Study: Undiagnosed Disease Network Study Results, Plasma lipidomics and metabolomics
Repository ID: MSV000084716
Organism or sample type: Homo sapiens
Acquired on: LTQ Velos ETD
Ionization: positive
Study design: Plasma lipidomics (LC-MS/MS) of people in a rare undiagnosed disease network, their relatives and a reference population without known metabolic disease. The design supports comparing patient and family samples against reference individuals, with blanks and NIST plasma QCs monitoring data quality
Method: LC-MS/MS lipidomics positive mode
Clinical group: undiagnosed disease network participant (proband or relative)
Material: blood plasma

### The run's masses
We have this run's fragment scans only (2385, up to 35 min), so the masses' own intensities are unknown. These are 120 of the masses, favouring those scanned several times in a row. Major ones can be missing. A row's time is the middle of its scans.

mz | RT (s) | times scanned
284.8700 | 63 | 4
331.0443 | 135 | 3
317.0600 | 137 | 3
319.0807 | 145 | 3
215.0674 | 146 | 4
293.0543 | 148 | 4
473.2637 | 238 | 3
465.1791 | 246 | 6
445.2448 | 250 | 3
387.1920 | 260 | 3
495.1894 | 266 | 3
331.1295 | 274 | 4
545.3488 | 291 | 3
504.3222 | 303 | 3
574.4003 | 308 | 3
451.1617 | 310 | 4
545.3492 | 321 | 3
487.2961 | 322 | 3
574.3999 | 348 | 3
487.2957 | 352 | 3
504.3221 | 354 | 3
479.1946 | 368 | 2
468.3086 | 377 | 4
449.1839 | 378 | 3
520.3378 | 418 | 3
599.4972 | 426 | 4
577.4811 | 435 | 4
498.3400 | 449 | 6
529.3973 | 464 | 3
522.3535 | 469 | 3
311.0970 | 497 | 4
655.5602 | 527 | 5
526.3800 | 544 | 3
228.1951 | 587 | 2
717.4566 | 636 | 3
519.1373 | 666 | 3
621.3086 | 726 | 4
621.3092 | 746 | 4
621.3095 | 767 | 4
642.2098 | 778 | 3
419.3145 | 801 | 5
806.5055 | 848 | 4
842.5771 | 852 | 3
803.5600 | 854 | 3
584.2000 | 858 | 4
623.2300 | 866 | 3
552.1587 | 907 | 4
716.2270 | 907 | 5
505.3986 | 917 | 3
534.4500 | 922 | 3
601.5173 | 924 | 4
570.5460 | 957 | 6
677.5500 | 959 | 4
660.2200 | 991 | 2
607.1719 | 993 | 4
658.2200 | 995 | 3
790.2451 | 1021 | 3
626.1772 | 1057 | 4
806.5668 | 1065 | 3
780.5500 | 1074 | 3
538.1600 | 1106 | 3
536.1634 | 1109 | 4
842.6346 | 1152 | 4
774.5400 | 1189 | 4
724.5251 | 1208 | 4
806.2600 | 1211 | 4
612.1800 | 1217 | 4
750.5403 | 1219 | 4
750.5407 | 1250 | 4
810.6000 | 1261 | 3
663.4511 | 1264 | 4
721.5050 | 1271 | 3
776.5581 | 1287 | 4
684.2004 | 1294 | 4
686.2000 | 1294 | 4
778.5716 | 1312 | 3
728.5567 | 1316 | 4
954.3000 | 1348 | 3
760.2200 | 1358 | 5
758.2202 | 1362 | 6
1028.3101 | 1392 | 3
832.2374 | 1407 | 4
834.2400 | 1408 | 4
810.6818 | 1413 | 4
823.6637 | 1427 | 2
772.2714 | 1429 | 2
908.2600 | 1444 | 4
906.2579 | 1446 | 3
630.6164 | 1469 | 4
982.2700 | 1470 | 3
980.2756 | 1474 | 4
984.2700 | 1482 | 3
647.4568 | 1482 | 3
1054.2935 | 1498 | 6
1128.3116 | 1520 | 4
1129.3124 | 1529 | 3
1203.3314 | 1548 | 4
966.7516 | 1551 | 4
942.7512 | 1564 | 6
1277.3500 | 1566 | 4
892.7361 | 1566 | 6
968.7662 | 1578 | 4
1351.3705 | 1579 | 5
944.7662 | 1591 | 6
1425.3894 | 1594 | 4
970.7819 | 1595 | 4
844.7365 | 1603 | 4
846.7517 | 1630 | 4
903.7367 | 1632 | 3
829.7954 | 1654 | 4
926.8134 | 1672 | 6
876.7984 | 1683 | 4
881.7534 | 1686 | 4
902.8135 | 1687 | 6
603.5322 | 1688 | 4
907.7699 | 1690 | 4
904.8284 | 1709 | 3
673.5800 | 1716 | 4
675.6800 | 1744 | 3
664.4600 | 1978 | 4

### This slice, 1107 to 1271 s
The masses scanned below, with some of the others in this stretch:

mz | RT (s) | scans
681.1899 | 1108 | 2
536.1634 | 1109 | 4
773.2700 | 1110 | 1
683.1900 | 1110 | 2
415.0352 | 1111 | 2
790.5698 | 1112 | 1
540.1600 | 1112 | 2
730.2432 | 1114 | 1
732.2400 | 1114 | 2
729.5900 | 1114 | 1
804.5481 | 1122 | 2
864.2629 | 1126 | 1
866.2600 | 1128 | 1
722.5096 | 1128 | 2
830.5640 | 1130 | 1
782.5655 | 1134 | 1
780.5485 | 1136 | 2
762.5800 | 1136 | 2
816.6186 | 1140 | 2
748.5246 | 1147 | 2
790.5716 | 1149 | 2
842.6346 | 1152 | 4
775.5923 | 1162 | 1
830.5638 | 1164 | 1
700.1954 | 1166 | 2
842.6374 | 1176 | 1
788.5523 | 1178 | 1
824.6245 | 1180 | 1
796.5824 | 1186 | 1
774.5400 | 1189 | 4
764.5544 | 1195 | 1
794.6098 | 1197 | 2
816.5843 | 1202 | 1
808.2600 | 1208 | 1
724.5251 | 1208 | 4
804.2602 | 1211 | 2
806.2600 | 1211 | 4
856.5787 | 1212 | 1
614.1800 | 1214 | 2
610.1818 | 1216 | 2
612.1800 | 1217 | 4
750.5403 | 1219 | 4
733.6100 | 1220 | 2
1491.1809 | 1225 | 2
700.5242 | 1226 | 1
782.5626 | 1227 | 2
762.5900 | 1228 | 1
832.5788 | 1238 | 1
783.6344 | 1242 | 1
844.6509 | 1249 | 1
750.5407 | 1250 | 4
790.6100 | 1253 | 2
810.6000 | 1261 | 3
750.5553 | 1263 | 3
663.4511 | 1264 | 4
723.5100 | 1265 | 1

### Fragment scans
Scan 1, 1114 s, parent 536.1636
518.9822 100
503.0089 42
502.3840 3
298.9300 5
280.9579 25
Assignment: Reads as siloxane background ion. This scan alone may not settle the call.

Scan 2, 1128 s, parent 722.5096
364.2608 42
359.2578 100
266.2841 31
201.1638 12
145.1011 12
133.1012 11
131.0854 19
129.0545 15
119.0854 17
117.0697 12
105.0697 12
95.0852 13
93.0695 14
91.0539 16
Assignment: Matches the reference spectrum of PE O-36:6: C41H72NO7P, ion [M+H]+. Sum composition; the individual chains are not resolved.
Peak assignments: 364.2608: C18H39NO4P+; 359.2578: C23H35O3+; 266.2841: C18H36N+; 201.1638: C15H21+; 145.1011: C11H13+; 133.1012: C10H13+; 131.0854: C10H11+; 129.0545: C6H9O3+; 119.0854: C9H11+; 117.0697: C9H9+; 105.0697: C8H9+; 95.0852: C7H11+; 93.0695: C7H9+; 91.0539: C7H7+

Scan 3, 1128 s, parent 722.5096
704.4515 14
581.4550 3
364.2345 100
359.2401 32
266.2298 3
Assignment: Composition C41H73NO7P+; not identified further. This scan alone may not settle the call.

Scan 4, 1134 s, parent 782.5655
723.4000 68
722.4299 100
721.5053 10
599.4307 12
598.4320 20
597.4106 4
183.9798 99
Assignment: Best ion formula, uncertain: C44H81NO8P+. This scan alone may not settle the call. Some main peaks are unassigned, so the spectrum may be mixed.

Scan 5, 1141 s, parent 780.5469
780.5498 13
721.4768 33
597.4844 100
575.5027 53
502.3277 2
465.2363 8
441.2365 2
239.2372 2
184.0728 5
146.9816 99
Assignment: Ion C42H80NNaO8P+, likely [M+Na]+ of C42H80NO8P; structure open.
Peak assignments: 780.5498: C42H80NNaO8P+ precursor; 721.4768: C39H71NaO8P+ loss of C3H9N; 575.5027: C37H67O4+; 465.2363: C23H39NaO6P+; 146.9816: C2H5NaO4P+

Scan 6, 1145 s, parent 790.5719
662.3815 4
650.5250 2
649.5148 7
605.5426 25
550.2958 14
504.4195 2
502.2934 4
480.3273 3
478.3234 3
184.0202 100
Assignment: Best ion formula, uncertain: C46H81NO7P+. This scan alone may not settle the call. Some main peaks are unassigned, so the spectrum may be mixed.

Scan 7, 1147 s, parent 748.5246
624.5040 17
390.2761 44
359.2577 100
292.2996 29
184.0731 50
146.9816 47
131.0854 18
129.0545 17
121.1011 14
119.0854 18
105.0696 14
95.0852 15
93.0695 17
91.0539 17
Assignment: Composition C43H75NO7P+; not identified further. Likely class: Glycerophospholipids.
Peak assignments: 390.2761: C20H41NO4P+; 359.2577: C23H35O3+; 292.2996: C20H38N+; 184.0731: C5H15NO4P+; 131.0854: C10H11+; 129.0545: C6H9O3+; 121.1011: C9H13+; 119.0854: C9H11+; 105.0696: C8H9+; 95.0852: C7H11+; 93.0695: C7H9+; 91.0539: C7H7+

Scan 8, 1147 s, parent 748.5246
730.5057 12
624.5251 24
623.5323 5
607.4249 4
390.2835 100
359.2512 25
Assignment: Composition C43H75NO7P+; not identified further. This scan alone may not settle the call.

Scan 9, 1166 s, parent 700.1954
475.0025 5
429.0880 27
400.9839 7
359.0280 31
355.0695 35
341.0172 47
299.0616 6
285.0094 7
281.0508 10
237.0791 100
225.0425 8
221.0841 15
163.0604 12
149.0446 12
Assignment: Reads as siloxane background ion.

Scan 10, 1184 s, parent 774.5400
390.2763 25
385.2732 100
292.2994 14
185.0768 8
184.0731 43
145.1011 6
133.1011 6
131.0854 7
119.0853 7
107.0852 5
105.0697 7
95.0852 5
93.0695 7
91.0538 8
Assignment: Composition C45H77NO7P+; not identified further. Likely class: Glycerophospholipids.
Peak assignments: 390.2763: C20H41NO4P+; 385.2732: C25H37O3+; 292.2994: C20H38N+; 184.0731: C5H15NO4P+; 145.1011: C11H13+; 133.1011: C10H13+; 131.0854: C10H11+; 119.0853: C9H11+; 107.0852: C8H11+; 105.0697: C8H9+; 95.0852: C7H11+; 93.0695: C7H9+; 91.0538: C7H7+

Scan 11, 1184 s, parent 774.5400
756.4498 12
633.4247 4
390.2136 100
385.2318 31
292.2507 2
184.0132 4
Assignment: Composition C45H77NO7P+; not identified further. This scan alone may not settle the call.

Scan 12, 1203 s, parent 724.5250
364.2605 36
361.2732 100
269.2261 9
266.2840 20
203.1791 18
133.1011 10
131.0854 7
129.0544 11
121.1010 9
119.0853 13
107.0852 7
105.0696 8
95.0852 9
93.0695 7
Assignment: Composition C41H75NO7P+; not identified further.
Peak assignments: 364.2605: C18H39NO4P+; 361.2732: C23H37O3+; 269.2261: C20H29+; 266.2840: C18H36N+; 203.1791: C15H23+; 133.1011: C10H13+; 131.0854: C10H11+; 129.0544: C6H9O3+; 121.1010: C9H13+; 119.0853: C9H11+; 107.0852: C8H11+; 105.0696: C8H9+; 95.0852: C7H11+; 93.0695: C7H9+

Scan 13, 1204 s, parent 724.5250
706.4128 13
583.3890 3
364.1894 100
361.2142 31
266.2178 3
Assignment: Best ion formula, uncertain: C41H75NO7P+. This scan alone may not settle the call.
Peak assignments: 364.1894: C23H26NO3+

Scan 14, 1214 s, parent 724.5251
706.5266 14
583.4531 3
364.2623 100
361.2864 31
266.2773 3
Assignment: Best ion formula, uncertain: C41H75NO7P+.
Peak assignments: 364.2623: C25H34NO+; 361.2864: C20H42O3P+

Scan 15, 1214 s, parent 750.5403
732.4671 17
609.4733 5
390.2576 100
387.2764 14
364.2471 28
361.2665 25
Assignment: Composition C43H77NO7P+; not identified further. This scan alone may not settle the call.

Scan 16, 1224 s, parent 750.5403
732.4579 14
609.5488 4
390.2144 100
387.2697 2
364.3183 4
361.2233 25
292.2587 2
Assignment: Best ion formula, uncertain: C43H77NO7P+. This scan alone may not settle the call.
Peak assignments: 361.2233: C21H31NO4+•

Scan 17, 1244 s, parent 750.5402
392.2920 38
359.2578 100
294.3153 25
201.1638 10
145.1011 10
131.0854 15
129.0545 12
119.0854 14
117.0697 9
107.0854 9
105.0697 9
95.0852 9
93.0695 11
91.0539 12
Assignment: Composition C43H77NO7P+; not identified further. Likely class: Glycerophospholipids.
Peak assignments: 392.2920: C20H43NO4P+; 359.2578: C23H35O3+; 294.3153: C20H40N+; 201.1638: C15H21+; 145.1011: C11H13+; 131.0854: C10H11+; 129.0545: C6H9O3+; 119.0854: C9H11+; 117.0697: C9H9+; 107.0854: C8H11+; 105.0697: C8H9+; 95.0852: C7H11+; 93.0695: C7H9+; 91.0539: C7H7+

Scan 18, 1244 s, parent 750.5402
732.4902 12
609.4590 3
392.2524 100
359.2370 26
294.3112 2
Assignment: Composition C43H77NO7P+; not identified further. This scan alone may not settle the call.

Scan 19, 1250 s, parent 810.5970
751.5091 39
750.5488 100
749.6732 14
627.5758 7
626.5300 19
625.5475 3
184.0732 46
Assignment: Best ion formula, uncertain: C46H85NO8P+.

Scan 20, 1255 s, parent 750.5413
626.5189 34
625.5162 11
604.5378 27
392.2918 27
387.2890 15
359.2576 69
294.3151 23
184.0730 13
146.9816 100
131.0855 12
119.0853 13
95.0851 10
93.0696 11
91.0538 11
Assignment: Composition C43H77NO7P+; not identified further.
Peak assignments: 392.2918: C20H43NO4P+; 387.2890: C25H39O3+; 359.2576: C23H35O3+; 294.3151: C20H40N+; 184.0730: C5H15NO4P+; 131.0855: C10H11+; 119.0853: C9H11+; 95.0851: C7H11+; 93.0696: C7H9+; 91.0538: C7H7+

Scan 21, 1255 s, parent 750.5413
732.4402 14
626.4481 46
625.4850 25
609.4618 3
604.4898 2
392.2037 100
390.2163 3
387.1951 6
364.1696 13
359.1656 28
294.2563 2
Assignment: Composition C43H77NO7P+; not identified further. This scan alone may not settle the call.

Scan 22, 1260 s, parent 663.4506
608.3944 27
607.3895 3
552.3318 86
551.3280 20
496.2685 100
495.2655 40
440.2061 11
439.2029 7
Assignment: [M+H]+ of C42H63O4P, probably Tris(2,4-di-tert-butylphenyl)phosphate, CC(C)(C)c1ccc(OP(=O)(Oc2ccc(C(C)(C)C)cc2C(C)(C)C)Oc2ccc(C(C)(C)C)cc2C(C)(C)C)c(C(C)(C)C)c1.

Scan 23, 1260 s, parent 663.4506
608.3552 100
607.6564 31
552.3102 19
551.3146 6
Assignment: Composition C42H64O4P+; not identified further. This scan alone may not settle the call. Some main peaks are unassigned, so the spectrum may be mixed.

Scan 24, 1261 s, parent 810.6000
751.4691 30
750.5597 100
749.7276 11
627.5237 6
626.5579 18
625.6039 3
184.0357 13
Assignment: Best ion formula, uncertain: C46H85NO8P+. This scan alone may not settle the call.

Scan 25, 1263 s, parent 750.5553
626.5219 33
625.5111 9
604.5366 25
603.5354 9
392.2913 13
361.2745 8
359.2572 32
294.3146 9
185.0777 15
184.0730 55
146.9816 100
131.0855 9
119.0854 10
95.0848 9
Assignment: Small ions: 131.0855 C10H11+, 119.0854 C9H11+, 95.0848 C7H11+.

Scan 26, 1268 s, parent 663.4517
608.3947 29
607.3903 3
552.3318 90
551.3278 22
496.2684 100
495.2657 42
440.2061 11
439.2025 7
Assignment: [M+H]+ of C42H63O4P, probably Tris(2,4-di-tert-butylphenyl)phosphate, CC(C)(C)c1ccc(OP(=O)(Oc2ccc(C(C)(C)C)cc2C(C)(C)C)Oc2ccc(C(C)(C)C)cc2C(C)(C)C)c(C(C)(C)C)c1.

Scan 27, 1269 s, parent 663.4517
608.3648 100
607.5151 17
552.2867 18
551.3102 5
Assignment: Composition C42H64O4P+; not identified further. This scan alone may not settle the call. Some main peaks are unassigned, so the spectrum may be mixed.

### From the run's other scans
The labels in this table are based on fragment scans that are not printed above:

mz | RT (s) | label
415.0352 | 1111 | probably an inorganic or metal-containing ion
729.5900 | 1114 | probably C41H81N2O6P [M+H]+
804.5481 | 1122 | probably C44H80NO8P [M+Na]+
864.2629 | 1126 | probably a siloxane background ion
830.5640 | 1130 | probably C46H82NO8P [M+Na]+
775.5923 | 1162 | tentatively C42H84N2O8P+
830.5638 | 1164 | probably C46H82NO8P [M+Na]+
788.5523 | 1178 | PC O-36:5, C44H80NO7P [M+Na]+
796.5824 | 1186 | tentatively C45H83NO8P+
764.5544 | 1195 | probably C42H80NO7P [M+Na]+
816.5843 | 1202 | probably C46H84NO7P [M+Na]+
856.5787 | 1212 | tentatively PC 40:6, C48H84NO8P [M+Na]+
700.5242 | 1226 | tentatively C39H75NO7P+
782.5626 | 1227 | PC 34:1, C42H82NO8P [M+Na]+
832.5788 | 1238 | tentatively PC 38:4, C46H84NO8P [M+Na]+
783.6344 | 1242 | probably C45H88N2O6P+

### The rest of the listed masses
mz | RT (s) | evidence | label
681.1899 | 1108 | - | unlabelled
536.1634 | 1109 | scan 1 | probably a siloxane background ion
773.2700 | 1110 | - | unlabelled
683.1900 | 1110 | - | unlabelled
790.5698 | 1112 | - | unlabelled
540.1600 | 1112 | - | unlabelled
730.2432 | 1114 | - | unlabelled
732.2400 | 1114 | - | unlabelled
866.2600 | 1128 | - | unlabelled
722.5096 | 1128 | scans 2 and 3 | putatively PE O-36:6, C41H72NO7P [M+H]+
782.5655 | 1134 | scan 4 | tentatively C44H81NO8P+ (the spectrum may be mixed)
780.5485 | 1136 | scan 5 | probably C42H80NO8P [M+Na]+
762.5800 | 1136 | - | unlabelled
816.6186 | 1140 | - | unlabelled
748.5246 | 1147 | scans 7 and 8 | C43H75NO7P+
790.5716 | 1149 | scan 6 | tentatively C46H81NO7P+ (the spectrum may be mixed)
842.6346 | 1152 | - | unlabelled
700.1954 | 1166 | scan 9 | probably a siloxane background ion
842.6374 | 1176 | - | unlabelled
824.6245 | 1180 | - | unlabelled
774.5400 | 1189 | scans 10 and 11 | C45H77NO7P+
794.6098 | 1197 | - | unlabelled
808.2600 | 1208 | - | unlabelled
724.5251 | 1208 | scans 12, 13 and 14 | C41H75NO7P+
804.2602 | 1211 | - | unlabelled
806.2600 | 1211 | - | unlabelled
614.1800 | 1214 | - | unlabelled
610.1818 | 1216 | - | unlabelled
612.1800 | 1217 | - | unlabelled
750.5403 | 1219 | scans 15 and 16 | probably C43H77NO7P+
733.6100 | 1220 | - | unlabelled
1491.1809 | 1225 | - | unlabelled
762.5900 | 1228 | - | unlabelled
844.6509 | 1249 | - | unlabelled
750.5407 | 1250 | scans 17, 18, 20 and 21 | C43H77NO7P+
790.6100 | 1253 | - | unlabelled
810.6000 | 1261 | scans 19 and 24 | tentatively C46H85NO8P+
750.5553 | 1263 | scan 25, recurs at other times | unlabelled (perhaps background, or a peak's tail)
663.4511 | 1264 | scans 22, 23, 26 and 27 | likely Tris(2,4-di-tert-butylphenyl)phosphate, C42H63O4P [M+H]+, usually a lab contaminant
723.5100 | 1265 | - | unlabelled